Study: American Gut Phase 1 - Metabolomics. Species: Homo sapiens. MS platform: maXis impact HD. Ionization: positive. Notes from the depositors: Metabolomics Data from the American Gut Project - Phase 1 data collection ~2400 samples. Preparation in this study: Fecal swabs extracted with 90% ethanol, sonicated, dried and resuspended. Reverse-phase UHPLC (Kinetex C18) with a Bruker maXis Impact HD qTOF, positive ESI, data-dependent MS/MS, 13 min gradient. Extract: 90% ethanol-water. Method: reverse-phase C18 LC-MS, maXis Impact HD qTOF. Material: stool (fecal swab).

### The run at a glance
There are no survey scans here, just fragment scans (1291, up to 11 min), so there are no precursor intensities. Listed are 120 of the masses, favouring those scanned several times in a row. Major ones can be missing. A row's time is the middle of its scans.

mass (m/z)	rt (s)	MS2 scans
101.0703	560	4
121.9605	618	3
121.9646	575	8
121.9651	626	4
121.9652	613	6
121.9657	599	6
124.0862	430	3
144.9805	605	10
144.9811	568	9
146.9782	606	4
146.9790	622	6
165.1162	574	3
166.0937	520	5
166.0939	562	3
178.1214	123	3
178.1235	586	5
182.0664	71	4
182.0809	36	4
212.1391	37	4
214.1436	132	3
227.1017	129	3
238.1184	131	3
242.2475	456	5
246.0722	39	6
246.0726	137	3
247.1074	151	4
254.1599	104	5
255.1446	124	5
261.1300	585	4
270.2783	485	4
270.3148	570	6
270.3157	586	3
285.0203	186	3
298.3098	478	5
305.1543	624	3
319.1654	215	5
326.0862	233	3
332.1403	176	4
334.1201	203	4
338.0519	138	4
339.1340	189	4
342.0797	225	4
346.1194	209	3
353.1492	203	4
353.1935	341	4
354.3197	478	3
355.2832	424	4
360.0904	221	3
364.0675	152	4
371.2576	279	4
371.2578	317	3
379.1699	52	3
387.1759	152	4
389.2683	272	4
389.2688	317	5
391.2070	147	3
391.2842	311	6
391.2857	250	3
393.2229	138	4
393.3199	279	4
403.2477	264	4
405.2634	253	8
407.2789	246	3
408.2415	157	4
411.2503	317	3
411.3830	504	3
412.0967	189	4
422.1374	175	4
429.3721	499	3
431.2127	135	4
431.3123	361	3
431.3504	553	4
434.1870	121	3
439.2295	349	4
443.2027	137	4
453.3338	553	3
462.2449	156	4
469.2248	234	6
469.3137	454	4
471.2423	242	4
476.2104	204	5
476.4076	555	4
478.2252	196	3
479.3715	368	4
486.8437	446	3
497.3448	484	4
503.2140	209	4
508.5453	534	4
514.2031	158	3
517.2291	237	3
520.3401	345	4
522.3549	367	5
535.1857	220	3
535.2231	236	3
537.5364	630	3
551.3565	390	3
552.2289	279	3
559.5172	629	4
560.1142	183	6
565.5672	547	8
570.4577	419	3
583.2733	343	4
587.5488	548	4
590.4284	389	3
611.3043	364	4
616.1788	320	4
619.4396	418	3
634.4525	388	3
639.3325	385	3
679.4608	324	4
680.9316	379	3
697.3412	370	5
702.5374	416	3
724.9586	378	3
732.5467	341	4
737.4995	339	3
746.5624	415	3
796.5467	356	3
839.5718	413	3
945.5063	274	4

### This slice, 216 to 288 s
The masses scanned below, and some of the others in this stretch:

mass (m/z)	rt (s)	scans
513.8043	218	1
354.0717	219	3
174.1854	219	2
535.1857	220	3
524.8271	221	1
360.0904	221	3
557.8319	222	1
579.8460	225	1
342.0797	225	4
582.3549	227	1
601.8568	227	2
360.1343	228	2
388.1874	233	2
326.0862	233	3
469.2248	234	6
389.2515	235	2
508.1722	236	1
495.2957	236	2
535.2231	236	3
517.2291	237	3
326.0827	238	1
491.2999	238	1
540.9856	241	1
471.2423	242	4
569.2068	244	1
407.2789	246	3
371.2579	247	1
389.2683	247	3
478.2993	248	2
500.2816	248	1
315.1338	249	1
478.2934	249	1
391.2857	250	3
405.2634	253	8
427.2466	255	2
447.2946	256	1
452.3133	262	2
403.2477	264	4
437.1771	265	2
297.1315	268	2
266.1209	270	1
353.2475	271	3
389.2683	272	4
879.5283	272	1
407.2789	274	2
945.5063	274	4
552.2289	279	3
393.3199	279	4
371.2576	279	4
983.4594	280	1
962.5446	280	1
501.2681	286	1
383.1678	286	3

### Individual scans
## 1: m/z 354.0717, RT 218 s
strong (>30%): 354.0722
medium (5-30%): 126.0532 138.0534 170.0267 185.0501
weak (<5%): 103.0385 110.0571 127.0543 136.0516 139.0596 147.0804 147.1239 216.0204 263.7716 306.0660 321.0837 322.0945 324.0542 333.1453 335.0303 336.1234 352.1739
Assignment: Ion formula C15H14F2N3O3S+; adduct and structure open.

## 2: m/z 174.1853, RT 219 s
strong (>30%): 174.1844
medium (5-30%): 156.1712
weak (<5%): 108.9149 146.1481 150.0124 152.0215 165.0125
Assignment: Best ion formula, uncertain: C10H24NO+.

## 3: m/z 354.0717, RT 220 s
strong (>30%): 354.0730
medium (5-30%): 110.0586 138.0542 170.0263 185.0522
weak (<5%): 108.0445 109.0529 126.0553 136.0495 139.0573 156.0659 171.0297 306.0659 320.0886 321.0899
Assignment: Level 3: C15H13F2N3O3S | [M+H]+ | 4'-O-Demethyl pantoprazole sulfide or isomer | COc1c(CSc2nc3ccc(OC(F)F)cc3[nH]2)[nH]ccc1=O.
Peak assignments:
m/z 354.0730 precursor
m/z 306.0659 C14H10F2N3O3+ (CH4S lost)
m/z 185.0522 C8H7F2N2O+
m/z 170.0263 C7H8NO2S+
m/z 138.0542 C7H8NO2+

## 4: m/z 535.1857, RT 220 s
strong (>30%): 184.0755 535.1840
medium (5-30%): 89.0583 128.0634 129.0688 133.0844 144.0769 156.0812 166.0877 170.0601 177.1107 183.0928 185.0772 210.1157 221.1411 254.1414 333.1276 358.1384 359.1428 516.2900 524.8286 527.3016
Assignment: Low-mass fragments fit 156.0812 C11H10N+, 129.0688 C10H9+.

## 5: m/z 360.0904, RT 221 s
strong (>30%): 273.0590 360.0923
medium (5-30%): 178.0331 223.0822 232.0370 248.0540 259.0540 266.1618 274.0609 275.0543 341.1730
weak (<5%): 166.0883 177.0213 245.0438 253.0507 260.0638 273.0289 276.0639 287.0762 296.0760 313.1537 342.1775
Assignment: Best ion formula, uncertain: C18H16ClFN3O2+. This ion alone may not settle the call.

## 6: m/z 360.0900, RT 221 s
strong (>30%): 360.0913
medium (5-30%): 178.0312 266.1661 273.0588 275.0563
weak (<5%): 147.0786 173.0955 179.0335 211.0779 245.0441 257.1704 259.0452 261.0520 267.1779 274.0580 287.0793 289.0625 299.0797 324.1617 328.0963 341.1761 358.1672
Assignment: Best ion formula, uncertain: C18H16ClFN3O2+. This ion alone may not settle the call. Estimated probability 0.56.
Peak assignments:
m/z 360.0913 precursor
m/z 275.0563 C14H12ClN2O2+ (C4H4FN lost)
m/z 273.0588 C15H11ClFN2+ (C3H5NO2 lost)
m/z 173.0955 C12H13O+

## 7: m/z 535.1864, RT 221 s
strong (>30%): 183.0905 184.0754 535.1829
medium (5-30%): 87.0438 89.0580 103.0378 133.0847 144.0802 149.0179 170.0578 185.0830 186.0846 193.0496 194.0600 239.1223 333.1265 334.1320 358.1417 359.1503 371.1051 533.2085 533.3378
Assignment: Low-mass fragments fit 144.0802 C10H10N+, 103.0378 C4H7O3+, 87.0438 C4H7O2+.

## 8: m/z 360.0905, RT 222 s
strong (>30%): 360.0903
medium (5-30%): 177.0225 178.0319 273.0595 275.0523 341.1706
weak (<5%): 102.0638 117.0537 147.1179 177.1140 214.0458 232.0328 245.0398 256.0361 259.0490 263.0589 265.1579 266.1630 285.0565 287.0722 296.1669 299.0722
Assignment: Best ion formula, uncertain: C18H16ClFN3O2+. This ion alone may not settle the call. Estimated probability 0.80.
Peak assignments:
m/z 360.0903 precursor
m/z 299.0722 C17H13ClFN2+ (CH3NO2 lost)
m/z 287.0722 C16H13ClFN2+ (C2H3NO2 lost)
m/z 273.0595 C15H11ClFN2+ (C3H5NO2 lost)
m/z 263.0589 C13H12ClN2O2+ (C5H4FN lost)
m/z 245.0398 C14H9ClFN+•
m/z 232.0328 C13H8ClFN+
m/z 177.0225 C6H7ClFN2O+

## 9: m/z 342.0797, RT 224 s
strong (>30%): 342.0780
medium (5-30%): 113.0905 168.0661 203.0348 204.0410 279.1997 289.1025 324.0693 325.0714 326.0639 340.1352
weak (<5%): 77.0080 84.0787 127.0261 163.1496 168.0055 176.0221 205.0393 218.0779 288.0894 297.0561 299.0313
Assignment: Tentatively alpha-Hydroxymidazolam, OCc1ncc2n1-c1ccc(Cl)cc1C(c1ccccc1F)=NC2 (C18H13ClFN3O, [M+H]+).

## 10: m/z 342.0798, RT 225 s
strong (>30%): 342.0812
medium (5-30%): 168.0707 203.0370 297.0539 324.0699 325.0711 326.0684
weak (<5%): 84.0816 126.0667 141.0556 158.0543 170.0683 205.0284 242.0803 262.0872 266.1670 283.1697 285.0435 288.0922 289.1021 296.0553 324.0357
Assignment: Ion formula C18H14ClFN3O+; adduct and structure open. A better scan would help confirm this.

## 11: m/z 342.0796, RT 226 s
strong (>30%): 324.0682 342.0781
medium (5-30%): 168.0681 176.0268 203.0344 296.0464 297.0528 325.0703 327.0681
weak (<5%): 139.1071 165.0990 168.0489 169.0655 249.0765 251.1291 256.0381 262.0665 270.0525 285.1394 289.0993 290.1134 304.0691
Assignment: [M+H]+ of C18H13ClFN3O, probably alpha-Hydroxymidazolam, OCc1ncc2n1-c1ccc(Cl)cc1C(c1ccccc1F)=NC2. Estimated probability 0.79. Class: Benzodiazepines.
Peak assignments:
m/z 342.0781 precursor
m/z 324.0682 C18H12ClFN3+ (H2O lost)
m/z 289.0993 C18H12FN3+•
m/z 262.0665 C17H9FNO+ (CH5ClN2 lost)
m/z 256.0381 C14H9ClN2O+•
m/z 169.0655 C12H9O+
Chance of each structure for C18H13ClFN3O [M+H]+:
alpha-Hydroxymidazolam, OCc1ncc2n1-c1ccc(Cl)cc1C(c1ccccc1F)=NC2, p=0.79
4-hydroxymidazolam, Cc1ncc2n1-c1ccc(Cl)cc1C(c1ccccc1F)=NC2O, p=0.10
other, p=0.11

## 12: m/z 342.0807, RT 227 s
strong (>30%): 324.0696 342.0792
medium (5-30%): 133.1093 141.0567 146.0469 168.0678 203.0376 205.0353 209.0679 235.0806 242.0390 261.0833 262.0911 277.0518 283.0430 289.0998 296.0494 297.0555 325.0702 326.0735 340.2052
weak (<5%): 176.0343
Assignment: Tentatively alpha-Hydroxymidazolam, OCc1ncc2n1-c1ccc(Cl)cc1C(c1ccccc1F)=NC2 (C18H13ClFN3O, [M+H]+). Estimated probability 0.52. Class: Benzodiazepines.
Peak assignments:
m/z 342.0792 precursor
m/z 324.0696 C18H12ClFN3+ (H2O lost)
m/z 296.0494 C17H10ClFN2+•
m/z 289.0998 C18H12FN3+•
m/z 283.0430 C16H9ClFN2+ (C2H5NO lost)
m/z 262.0911 C17H11FN2+•
m/z 261.0833 C17H10FN2+ (CH4ClNO lost)
m/z 168.0678 C11H8N2+•
m/z 141.0567 C10H7N+•
Chance of each structure for C18H13ClFN3O [M+H]+:
alpha-Hydroxymidazolam, OCc1ncc2n1-c1ccc(Cl)cc1C(c1ccccc1F)=NC2, p=0.52
4-hydroxymidazolam, Cc1ncc2n1-c1ccc(Cl)cc1C(c1ccccc1F)=NC2O, p=0.13
other, p=0.35

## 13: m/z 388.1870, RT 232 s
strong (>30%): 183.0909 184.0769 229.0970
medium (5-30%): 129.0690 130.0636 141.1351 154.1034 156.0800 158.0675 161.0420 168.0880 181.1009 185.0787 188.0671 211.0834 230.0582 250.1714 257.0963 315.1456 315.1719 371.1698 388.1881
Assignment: Low-mass fragments fit 156.0800 C11H10N+, 129.0690 C10H9+.

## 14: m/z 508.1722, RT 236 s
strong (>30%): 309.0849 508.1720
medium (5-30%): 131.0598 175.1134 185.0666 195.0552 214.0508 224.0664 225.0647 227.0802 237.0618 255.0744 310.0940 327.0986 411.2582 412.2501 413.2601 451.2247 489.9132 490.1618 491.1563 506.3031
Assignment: Best ion formula, uncertain: C26H26N3O8+. A better scan would help confirm this. Estimated probability 0.68.
Peak assignments:
m/z 508.1720 precursor
m/z 490.1618 C26H24N3O7+ (H2O lost)
m/z 327.0986 C17H15N2O5+
m/z 310.0940 C17H14N2O4+•
m/z 309.0849 C17H13N2O4+
m/z 255.0744 C14H11N2O3+
m/z 237.0618 C11H11NO5+•
m/z 227.0802 C13H11N2O2+
m/z 225.0647 C13H9N2O2+
m/z 224.0664 C9H10N3O4+
m/z 195.0552 C12H7N2O+
m/z 131.0598 C8H7N2+

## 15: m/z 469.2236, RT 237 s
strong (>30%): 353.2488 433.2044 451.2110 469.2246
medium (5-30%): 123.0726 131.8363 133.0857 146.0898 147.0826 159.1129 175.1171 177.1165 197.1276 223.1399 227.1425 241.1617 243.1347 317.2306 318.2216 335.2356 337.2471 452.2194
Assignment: Mass differences fit H2O to 451.2110.

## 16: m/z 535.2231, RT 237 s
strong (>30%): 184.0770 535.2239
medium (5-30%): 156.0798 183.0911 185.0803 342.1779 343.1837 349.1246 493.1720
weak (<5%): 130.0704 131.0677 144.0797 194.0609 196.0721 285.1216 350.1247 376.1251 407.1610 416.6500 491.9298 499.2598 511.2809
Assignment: Ion C26H28FN8O4+; neutral C26H27FN8O4, RDBE 17; structure open.
Peak assignments:
m/z 535.2239 precursor
m/z 493.1720 C23H22FN8O4+ (C3H6 lost)
m/z 194.0609 C10H9FNO2+
m/z 184.0770 C9H11FNO2+
m/z 183.0911 C12H11N2+
m/z 156.0798 C11H10N+
m/z 144.0797 C10H10N+

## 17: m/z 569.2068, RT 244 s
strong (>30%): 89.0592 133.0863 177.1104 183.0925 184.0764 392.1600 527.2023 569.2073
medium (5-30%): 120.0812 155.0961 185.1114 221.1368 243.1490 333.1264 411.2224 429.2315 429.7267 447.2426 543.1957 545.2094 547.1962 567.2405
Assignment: Low-mass fragments fit 133.0863 C6H13O3+, 120.0812 C8H10N+, 89.0592 C4H9O2+.

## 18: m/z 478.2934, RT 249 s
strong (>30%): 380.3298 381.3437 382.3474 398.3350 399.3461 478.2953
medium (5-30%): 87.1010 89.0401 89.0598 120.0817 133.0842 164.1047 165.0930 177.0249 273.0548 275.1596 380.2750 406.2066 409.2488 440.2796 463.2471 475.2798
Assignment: Mass differences fit SO3 to 398.3350. Low-mass fragments fit 89.0598 C4H9O2+.

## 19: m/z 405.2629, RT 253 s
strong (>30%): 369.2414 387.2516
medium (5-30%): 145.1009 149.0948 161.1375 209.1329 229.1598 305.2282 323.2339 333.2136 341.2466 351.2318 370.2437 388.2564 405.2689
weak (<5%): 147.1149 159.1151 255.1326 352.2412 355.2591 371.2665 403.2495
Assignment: Likely formula C24H36O5 ([M+H]+, ion C24H37O5+). Estimated probability 0.95. Class: Steroids and steroid derivatives.
Peak assignments:
m/z 387.2516 C24H35O4+ (H2O lost)
m/z 369.2414 C24H33O3+ (2 H2O lost)
m/z 351.2318 C24H31O2+ (3 H2O lost)
m/z 341.2466 C23H33O2+ (CH2O2 + H2O lost)
m/z 209.1329 C16H17+
m/z 145.1009 C11H13+
Chance of each structure for C24H36O5 [M+H]+:
3alpha,11-Dihydroxy-12-oxo-5beta-chol-9(11)-en-24-oic Acid, CC(CCC(=O)O)C1CCC2C3CCC4CC(O)CCC4(C)C3=C(O)C(=O)C12C, p=0.20
7beta-hydroxy-3,12-dioxo-5beta-cholan-24-oate, CC(CCC(=O)O)C1CCC2C3C(O)CC4CC(=O)CCC4(C)C3CC(=O)C12C, p=0.10
2beta,3beta-Dihydroxy-6-oxo-5alpha-chol-7-en-24-oic acid, CC(CCC(=O)O)C1CCC2C3=CC(=O)C4CC(O)C(O)CC4(C)C3CCC21C, p=0.06
CC(CCC(=O)O)C1CC(=O)C2=C3CCC4CC(O)CCC4(C)C3CC(O)C21C, p=0.06
6,7-diketolithocholic acid, CC(CCC(=O)O)C1CCC2C3C(=O)C(=O)C4CC(O)CCC4(C)C3CCC12C, p=0.03
other, p=0.55

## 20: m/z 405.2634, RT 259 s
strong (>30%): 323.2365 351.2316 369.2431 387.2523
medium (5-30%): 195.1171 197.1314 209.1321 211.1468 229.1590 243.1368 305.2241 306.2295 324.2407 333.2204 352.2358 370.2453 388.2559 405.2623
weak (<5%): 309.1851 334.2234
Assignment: 3a-7,12-diketo-cholanic-acid, C24H36O5, [M+H]+, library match (level 2). SMILES CC(CCC(=O)O)C1CCC2C3C(=O)CC4CC(O)CCC4(C)C3CC(=O)C12C Isomers are not excluded. Compound class: Lipids and lipid-like molecules > Steroids and steroid derivatives.
Peak assignments:
m/z 405.2623 precursor
m/z 387.2523 C24H35O4+ (H2O lost)
m/z 369.2431 C24H33O3+ (2 H2O lost)
m/z 351.2316 C24H31O2+ (3 H2O lost)
m/z 333.2204 C24H29O+
m/z 323.2365 C23H31O+
m/z 309.1851 C21H25O2+
m/z 305.2241 C23H29+
m/z 243.1368 C16H19O2+
m/z 211.1468 C16H19+
m/z 197.1314 C15H17+
m/z 195.1171 C15H15+

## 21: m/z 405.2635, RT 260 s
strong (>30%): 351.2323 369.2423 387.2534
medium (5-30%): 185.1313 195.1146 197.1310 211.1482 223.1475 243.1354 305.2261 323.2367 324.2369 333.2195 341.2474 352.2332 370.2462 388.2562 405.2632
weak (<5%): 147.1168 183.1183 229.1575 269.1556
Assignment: Neutral formula C24H36O5 ([M+H]+); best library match 3a-7,12-diketo-cholanic-acid, SMILES CC(CCC(=O)O)C1CCC2C3C(=O)CC4CC(O)CCC4(C)C3CC(=O)C12C. A positional isomer or stereoisomer could give the same spectrum. Class: Lipids and lipid-like molecules > Steroids and steroid derivatives.
Peak assignments:
m/z 405.2632 precursor
m/z 387.2534 C24H35O4+ (H2O lost)
m/z 369.2423 C24H33O3+ (2 H2O lost)
m/z 351.2323 C24H31O2+ (3 H2O lost)
m/z 341.2474 C23H33O2+ (CH2O2 + H2O lost)
m/z 333.2195 C24H29O+
m/z 323.2367 C23H31O+
m/z 305.2261 C23H29+
m/z 211.1482 C16H19+
m/z 197.1310 C15H17+
m/z 185.1313 C14H17+

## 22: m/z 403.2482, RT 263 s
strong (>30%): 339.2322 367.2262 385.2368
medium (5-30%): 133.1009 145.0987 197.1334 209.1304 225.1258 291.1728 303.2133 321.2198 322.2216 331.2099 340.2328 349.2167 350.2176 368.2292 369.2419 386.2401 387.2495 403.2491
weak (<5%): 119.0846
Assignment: Formula C24H34O5, ion [M+H]+. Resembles Dehydrocholic acid (CC(CCC(=O)O)C1CCC2C3C(=O)CC4CC(=O)CCC4(C)C3CC(=O)C12C) but not peak for peak; possibly an isomer. (Lipids and lipid-like molecules / Steroids and steroid derivatives).
Peak assignments:
m/z 403.2491 precursor
m/z 385.2368 C24H33O4+ (H2O lost)
m/z 367.2262 C24H31O3+ (2 H2O lost)
m/z 349.2167 C24H29O2+ (3 H2O lost)
m/z 339.2322 C23H31O2+ (CH2O2 + H2O lost)
m/z 321.2198 C23H29O+
m/z 291.1728 C21H23O+
m/z 225.1258 C16H17O+

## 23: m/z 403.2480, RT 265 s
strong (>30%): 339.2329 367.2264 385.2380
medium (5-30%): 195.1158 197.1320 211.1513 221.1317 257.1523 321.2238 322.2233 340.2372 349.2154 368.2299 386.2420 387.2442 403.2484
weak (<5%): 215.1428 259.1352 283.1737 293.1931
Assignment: Formula C24H34O5, ion [M+H]+. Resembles Dehydrocholic acid (C(=O)(O)CCC(C)C1CCC2C3C(=O)CC4CC(=O)CCC4(C)C3CC(=O)C12C) but not peak for peak; possibly an isomer. Class: Lipids and lipid-like molecules > Steroids and steroid derivatives.
Peak assignments:
m/z 403.2484 precursor
m/z 385.2380 C24H33O4+ (H2O lost)
m/z 367.2264 C24H31O3+ (2 H2O lost)
m/z 349.2154 C24H29O2+ (3 H2O lost)
m/z 339.2329 C23H31O2+ (CH2O2 + H2O lost)
m/z 257.1523 C17H21O2+
m/z 221.1317 C17H17+
m/z 197.1320 C15H17+
m/z 195.1158 C15H15+

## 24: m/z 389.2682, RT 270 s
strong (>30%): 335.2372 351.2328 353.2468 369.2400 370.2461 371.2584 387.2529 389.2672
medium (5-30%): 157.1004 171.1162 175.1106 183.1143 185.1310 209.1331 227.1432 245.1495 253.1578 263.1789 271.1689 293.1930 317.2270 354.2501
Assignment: Ion formula C24H37O4+; adduct and structure open. Estimated probability 1.00. Class: Steroids and steroid derivatives.
Peak assignments:
m/z 389.2672 precursor
m/z 371.2584 C24H35O3+ (H2O lost)
m/z 353.2468 C24H33O2+ (2 H2O lost)
m/z 335.2372 C24H31O+ (3 H2O lost)
m/z 317.2270 C24H29+
m/z 271.1689 C18H23O2+
m/z 227.1432 C16H19O+
m/z 209.1331 C16H17+
m/z 185.1310 C14H17+
m/z 175.1106 C12H15O+
m/z 171.1162 C13H15+
m/z 157.1004 C12H13+

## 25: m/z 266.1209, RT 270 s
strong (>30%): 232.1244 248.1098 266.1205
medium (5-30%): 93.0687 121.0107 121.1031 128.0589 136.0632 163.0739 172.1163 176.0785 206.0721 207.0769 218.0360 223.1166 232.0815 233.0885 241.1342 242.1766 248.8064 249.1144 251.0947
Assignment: Likely formula C14H19NO2S ([M+H]+, ion C14H20NO2S+). A better scan would help confirm this. Estimated probability 0.80.
Peak assignments:
m/z 266.1205 precursor
m/z 248.1098 C14H18NOS+ (H2O lost)
m/z 121.0107 C7H5S+
m/z 93.0687 C7H9+

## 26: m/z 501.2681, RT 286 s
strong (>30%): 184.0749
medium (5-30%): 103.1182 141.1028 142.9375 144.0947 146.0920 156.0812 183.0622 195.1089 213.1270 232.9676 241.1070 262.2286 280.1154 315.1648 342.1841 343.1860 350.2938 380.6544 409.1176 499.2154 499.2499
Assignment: Low-mass fragments fit 156.0812 C11H10N+, 141.1028 C7H13N2O+.

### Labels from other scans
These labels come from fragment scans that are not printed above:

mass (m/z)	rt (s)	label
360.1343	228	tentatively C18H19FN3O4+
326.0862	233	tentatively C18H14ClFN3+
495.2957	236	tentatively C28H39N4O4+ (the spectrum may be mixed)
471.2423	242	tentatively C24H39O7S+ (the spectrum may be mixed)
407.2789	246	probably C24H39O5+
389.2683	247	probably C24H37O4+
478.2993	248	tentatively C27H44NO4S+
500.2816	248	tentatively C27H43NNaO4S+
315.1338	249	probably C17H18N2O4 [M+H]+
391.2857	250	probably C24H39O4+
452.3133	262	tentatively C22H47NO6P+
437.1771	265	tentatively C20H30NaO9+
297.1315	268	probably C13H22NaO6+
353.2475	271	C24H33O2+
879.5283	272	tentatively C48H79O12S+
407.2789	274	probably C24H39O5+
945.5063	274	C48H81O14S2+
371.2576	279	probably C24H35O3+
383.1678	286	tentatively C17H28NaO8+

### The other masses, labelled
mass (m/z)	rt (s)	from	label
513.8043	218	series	probably a PEG-type polymer or detergent, in a series with steps of C2H4O
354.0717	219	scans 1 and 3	tentatively 4'-O-Demethyl pantoprazole sulfide or an isomer, C15H13F2N3O3S [M+H]+
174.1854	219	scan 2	tentatively C10H24NO+
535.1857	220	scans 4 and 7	unknown
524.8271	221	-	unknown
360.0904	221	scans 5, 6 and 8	tentatively C18H16ClFN3O2+
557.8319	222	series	probably a PEG-type polymer or detergent, in a series with steps of C2H4O
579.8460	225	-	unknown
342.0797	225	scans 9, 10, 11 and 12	likely alpha-Hydroxymidazolam, C18H13ClFN3O [M+H]+
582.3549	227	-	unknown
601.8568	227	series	probably a PEG-type polymer or detergent, in a series with steps of C2H4O
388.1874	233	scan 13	unknown
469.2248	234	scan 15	unknown
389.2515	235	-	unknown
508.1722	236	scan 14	tentatively C26H26N3O8+
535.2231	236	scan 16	C26H28FN8O4+
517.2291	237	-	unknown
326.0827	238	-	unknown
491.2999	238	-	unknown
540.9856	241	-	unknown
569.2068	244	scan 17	unknown
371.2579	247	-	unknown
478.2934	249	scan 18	unknown
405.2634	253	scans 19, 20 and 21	putatively 3a-7,12-diketo-cholanic-acid, C24H36O5 [M+H]+
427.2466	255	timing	probably [M+Na]+ of the molecule that gives 405.2634 (putatively 3a-7,12-diketo-cholanic-acid)
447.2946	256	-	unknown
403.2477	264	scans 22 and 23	tentatively Dehydrocholic acid or an isomer, C24H34O5 [M+H]+
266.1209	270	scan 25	probably C14H19NO2S [M+H]+
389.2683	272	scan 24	C24H37O4+
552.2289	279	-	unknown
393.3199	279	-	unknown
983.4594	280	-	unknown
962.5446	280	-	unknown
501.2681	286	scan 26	unknown

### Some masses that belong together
- At 253 s, 2 masses probably come from one molecule, putatively 3a-7,12-diketo-cholanic-acid (C24H36O5): 405.2634 [M+H]+ and 427.2466 [M+Na]+.